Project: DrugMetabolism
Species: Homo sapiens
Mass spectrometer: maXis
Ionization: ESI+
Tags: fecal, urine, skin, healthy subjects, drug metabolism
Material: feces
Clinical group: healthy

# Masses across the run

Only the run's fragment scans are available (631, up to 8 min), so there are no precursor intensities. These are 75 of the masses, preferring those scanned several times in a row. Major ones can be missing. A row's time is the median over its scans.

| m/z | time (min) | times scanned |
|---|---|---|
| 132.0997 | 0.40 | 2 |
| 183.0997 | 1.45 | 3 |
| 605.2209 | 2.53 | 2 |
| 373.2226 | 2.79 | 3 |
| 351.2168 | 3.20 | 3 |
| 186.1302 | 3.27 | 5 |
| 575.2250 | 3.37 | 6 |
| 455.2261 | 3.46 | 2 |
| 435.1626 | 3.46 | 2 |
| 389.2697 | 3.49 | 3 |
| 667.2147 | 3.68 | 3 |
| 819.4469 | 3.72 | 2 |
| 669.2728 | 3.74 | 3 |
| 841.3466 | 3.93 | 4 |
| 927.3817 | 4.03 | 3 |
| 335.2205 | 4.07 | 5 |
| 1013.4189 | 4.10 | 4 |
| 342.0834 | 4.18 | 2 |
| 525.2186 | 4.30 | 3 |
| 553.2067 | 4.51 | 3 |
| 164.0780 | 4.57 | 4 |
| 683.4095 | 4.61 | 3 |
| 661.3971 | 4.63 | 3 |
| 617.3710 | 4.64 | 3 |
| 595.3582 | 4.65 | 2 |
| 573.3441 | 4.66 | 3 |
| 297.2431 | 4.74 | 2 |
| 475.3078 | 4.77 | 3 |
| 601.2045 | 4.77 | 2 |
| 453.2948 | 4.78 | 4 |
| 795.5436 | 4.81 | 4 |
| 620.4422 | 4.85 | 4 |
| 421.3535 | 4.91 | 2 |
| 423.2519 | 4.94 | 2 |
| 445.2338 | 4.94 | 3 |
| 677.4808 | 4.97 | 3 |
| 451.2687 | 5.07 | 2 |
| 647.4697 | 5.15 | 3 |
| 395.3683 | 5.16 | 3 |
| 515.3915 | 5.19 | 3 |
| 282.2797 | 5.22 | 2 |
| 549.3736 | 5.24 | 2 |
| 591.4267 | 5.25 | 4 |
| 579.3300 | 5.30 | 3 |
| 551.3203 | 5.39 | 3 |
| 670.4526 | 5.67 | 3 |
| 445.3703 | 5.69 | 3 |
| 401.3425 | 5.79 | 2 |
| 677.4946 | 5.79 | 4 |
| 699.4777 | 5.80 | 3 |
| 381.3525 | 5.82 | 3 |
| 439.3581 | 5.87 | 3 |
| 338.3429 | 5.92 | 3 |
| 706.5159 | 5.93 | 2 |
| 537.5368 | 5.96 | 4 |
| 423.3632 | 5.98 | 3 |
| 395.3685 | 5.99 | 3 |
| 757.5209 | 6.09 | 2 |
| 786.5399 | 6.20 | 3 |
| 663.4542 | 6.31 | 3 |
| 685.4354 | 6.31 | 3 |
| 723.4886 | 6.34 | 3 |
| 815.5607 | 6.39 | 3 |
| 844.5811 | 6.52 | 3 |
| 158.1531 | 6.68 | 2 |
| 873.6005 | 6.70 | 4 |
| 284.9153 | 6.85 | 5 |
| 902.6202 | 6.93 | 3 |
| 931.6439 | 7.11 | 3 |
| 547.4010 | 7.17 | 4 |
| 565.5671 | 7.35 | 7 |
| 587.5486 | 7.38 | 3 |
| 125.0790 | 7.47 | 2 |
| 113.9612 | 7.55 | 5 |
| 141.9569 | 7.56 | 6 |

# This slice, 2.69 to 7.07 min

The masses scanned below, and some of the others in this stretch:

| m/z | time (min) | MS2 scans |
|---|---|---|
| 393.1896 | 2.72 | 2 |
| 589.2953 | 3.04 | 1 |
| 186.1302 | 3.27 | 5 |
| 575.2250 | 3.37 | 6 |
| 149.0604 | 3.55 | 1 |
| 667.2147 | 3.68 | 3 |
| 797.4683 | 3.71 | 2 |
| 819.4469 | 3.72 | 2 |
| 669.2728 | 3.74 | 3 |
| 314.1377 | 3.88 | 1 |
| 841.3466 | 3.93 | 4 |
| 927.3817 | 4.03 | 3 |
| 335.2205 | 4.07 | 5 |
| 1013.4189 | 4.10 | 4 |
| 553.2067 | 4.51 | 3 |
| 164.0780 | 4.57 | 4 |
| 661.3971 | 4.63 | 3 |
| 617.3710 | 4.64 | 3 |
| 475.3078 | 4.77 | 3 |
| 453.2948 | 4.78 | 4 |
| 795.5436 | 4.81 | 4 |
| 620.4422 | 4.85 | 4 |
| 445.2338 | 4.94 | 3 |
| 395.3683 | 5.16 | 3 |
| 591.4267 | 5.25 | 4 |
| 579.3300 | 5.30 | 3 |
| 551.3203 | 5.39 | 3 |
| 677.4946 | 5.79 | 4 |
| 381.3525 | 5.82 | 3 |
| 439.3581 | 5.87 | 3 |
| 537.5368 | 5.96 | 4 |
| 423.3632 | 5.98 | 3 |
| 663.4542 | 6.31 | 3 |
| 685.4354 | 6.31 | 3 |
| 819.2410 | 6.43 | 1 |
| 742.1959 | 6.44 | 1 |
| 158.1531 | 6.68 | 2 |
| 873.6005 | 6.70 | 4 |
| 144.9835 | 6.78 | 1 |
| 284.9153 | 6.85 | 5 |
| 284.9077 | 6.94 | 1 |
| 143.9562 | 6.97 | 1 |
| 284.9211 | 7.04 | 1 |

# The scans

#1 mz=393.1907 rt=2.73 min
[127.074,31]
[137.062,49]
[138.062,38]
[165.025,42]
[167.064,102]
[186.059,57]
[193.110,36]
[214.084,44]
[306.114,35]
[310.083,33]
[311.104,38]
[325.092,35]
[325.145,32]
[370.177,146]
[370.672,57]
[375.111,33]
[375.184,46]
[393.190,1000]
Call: Best ion formula, uncertain: C21H29O7+. This scan alone may not settle the call.

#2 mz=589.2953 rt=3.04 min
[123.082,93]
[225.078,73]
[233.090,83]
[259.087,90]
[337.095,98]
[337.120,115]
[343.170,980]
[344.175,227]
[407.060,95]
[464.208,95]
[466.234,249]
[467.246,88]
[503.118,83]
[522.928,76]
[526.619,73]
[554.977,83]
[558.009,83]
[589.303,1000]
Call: Ion C33H41N4O6+, likely [M+H]+ of C33H40N4O6; structure open. This scan alone may not settle the call.
Peak formulas, by exact mass: 233.090 = C12H13N2O3+; 259.087 = C17H11N2O+; 337.095 = C17H13N4O4+; 343.170 = C24H23O2+; 467.246 = C29H31N4O2+; 589.303 = C33H41N4O6+ (precursor)
Structure candidates for C33H40N4O6 [M+H]+, most likely first: C=CC1=C(C)C(CC2=NC(=Cc3[nH]c(CC4NC(=O)C(C)=C4CC)c(C)c3CCC(=O)O)C(CCC(=O)O)=C2C)NC1=O 47%; something else 53%

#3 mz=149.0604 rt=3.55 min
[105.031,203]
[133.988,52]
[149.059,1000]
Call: Ion formula C9H9O2+; adduct and structure open. Possibly formed in the source.

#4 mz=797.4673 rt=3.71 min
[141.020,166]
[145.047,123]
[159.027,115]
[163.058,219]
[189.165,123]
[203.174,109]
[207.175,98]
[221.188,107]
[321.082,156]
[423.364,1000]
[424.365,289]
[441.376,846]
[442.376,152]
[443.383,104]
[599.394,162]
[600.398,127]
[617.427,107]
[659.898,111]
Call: Tentatively Soyasaponin III, CC1(C)CC(O)C2(C)CCC3(C)C(=CCC4C5(C)CCC(OC6OC(C(=O)O)C(O)C(O)C6OC6OC(CO)C(O)C(O)C6O)C(C)(CO)C5CCC43C)C2C1 or a related isomer (C42H68O14, [M+H]+).
Peak formulas, by exact mass: 159.027 = C6H7O5+; 163.058 = C6H11O5+; 189.165 = C14H21+; 207.175 = C14H23O+; 221.188 = C15H25O+; 321.082 = C12H17O10+; 423.364 = C30H47O+; 443.383 = C30H51O2+; 617.427 = C33H61O10+
Structure candidates for C42H68O14 [M+H]+, most likely first: Soyasaponin III, CC1(C)CC(O)C2(C)CCC3(C)C(=CCC4C5(C)CCC(OC6OC(C(=O)O)C(O)C(O)C6OC6OC(CO)C(O)C(O)C6O)C(C)(CO)C5CCC43C)C2C1 40%; CC1(C)CC2C3=CCC4C5(C)CCC(OC6OC(C(=O)O)C(O)C(O)C6OC6OC(CO)C(O)C(O)C6O)C(C)(CO)C5CCC4(C)C3(C)CCC2(C)CC1O 7%; CC1(C)CCC2(CO)C(O)CC3(C)C(=CCC4C5(C)CCC(OC6OC(C(=O)O)C(O)C(OC7OC(CO)C(O)C(O)C7O)C6O)C(C)(C)C5CCC43C)C2C1 4%; something else 49%

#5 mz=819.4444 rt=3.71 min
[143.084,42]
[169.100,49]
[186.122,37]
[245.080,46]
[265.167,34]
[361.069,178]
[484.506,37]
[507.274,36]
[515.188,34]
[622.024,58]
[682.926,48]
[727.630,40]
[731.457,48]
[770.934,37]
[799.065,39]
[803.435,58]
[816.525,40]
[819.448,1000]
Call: Elutes with scan 4, and the two masses fit one molecule, C42H68O14, as [M+H]+ there and [M+Na]+ here. The ion is then C42H68NaO14+.

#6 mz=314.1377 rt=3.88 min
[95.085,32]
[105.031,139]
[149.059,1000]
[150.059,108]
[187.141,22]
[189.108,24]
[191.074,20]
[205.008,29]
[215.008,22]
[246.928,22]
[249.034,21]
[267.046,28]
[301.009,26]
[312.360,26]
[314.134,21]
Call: Ion formula C18H20NO4+; adduct and structure open. Likely class: Coumarins and derivatives. This scan alone may not settle the call.
Peak formulas, by exact mass: 105.031 = C7H5O+; 149.059 = C9H9O2+; 314.134 = C18H20NO4+ (precursor)

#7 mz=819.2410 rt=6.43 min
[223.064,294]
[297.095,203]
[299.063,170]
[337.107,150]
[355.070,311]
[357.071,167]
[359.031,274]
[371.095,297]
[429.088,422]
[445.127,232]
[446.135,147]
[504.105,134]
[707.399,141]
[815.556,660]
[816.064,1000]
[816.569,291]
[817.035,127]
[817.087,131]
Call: Likely siloxane background ion. This scan alone may not settle the call.

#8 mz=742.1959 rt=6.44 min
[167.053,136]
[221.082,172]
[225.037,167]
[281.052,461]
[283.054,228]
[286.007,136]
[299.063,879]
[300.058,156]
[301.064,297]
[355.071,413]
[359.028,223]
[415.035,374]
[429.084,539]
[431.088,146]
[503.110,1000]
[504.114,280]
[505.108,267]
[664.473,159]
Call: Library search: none. Candidate ion formulas, none certain: C35H36NO17+, score 0.26.

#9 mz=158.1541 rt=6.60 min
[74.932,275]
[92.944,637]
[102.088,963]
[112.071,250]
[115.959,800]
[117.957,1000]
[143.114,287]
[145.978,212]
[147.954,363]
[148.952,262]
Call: Likely inorganic or metal-containing ion. This scan alone may not settle the call.

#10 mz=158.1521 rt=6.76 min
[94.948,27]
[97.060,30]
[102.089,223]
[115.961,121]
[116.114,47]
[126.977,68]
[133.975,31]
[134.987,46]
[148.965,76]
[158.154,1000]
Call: Likely inorganic or metal-containing ion. This scan alone may not settle the call.

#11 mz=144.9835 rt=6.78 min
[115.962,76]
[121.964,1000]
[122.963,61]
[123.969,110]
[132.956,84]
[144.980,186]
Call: Best ion formula, uncertain: C5H2N2NaS+. This scan alone may not settle the call. Some main peaks are unassigned, so the spectrum may be mixed.

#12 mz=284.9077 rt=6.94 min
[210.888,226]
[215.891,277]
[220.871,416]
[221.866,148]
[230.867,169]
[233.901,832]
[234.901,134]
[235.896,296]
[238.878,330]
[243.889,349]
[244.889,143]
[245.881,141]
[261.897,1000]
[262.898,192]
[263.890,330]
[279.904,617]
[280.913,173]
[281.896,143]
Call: Likely inorganic or metal-containing ion. This scan alone may not settle the call.

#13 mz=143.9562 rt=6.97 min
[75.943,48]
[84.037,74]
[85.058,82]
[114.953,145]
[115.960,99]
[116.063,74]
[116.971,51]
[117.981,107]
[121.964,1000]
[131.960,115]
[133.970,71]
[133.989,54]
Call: Likely inorganic or metal-containing ion. This scan alone may not settle the call.

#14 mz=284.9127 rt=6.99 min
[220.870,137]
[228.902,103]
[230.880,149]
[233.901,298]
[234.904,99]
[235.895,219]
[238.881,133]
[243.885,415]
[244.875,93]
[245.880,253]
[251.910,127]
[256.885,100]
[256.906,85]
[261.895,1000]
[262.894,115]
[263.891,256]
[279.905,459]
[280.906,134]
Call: Likely inorganic or metal-containing ion.

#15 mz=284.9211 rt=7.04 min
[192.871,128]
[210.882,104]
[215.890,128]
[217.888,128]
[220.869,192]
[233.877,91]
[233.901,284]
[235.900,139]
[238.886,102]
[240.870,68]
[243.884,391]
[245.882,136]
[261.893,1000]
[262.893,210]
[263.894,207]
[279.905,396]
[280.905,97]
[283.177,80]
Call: Likely inorganic or metal-containing ion.

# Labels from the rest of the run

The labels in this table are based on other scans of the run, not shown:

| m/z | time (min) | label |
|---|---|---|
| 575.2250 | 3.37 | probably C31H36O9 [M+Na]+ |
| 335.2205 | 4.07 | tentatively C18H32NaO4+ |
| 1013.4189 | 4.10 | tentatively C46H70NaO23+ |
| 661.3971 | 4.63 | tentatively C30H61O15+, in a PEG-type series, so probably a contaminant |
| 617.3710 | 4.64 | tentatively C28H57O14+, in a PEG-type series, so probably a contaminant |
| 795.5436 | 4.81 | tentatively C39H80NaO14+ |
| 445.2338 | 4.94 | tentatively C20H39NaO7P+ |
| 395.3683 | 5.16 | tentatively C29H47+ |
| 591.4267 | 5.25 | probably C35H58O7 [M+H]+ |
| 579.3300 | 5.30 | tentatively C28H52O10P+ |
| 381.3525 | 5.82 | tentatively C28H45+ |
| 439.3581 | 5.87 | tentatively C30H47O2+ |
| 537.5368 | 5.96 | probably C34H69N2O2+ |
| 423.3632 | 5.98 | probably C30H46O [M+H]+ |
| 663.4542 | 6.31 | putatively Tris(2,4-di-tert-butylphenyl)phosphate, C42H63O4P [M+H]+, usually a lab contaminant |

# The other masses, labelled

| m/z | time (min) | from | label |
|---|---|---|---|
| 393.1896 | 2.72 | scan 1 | tentatively C21H29O7+ |
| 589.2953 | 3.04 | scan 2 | probably C33H40N4O6 [M+H]+ |
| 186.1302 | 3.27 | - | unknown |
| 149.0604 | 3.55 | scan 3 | probably C9H9O2+ |
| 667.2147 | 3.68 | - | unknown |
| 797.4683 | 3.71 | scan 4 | tentatively Soyasaponin III or an isomer, C42H68O14 [M+H]+ |
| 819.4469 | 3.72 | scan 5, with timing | probably [M+Na]+ of the molecule that gives 797.4683 (tentatively Soyasaponin III or an isomer) |
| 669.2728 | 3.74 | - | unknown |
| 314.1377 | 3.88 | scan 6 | probably C18H20NO4+ |
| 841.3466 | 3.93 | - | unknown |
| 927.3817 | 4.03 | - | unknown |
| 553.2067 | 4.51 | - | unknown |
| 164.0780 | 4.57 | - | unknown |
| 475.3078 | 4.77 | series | likely a PEG-type polymer or detergent, one of a series 44.026 Da apart in neutral mass |
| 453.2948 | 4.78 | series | likely a PEG-type polymer or detergent, one of a series 44.026 Da apart in neutral mass |
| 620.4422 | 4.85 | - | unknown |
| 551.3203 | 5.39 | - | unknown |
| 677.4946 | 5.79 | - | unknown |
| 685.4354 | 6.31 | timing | probably [M+Na]+ of the molecule that gives 663.4542 (putatively Tris(2,4-di-tert-butylphenyl)phosphate), usually a lab contaminant |
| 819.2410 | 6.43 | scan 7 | probably a siloxane background ion |
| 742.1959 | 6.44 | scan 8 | unknown |
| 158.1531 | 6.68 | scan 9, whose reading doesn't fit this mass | unknown |
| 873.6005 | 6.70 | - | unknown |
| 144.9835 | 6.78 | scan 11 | tentatively C5H2N2NaS+ (the spectrum may be mixed) |
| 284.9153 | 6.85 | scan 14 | probably an inorganic or metal-containing ion |
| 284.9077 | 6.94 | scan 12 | probably an inorganic or metal-containing ion |
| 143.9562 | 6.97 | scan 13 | probably an inorganic or metal-containing ion |
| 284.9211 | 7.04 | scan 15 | probably an inorganic or metal-containing ion |

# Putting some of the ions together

- At 3.71 min, 2 masses probably come from one molecule, tentatively Soyasaponin III or an isomer (C42H68O14): 797.4683 [M+H]+ and 819.4469 [M+Na]+.
- At 6.31 min, 2 masses probably come from one molecule, putatively Tris(2,4-di-tert-butylphenyl)phosphate (C42H63O4P), usually a lab contaminant: 663.4542 [M+H]+ and 685.4354 [M+Na]+.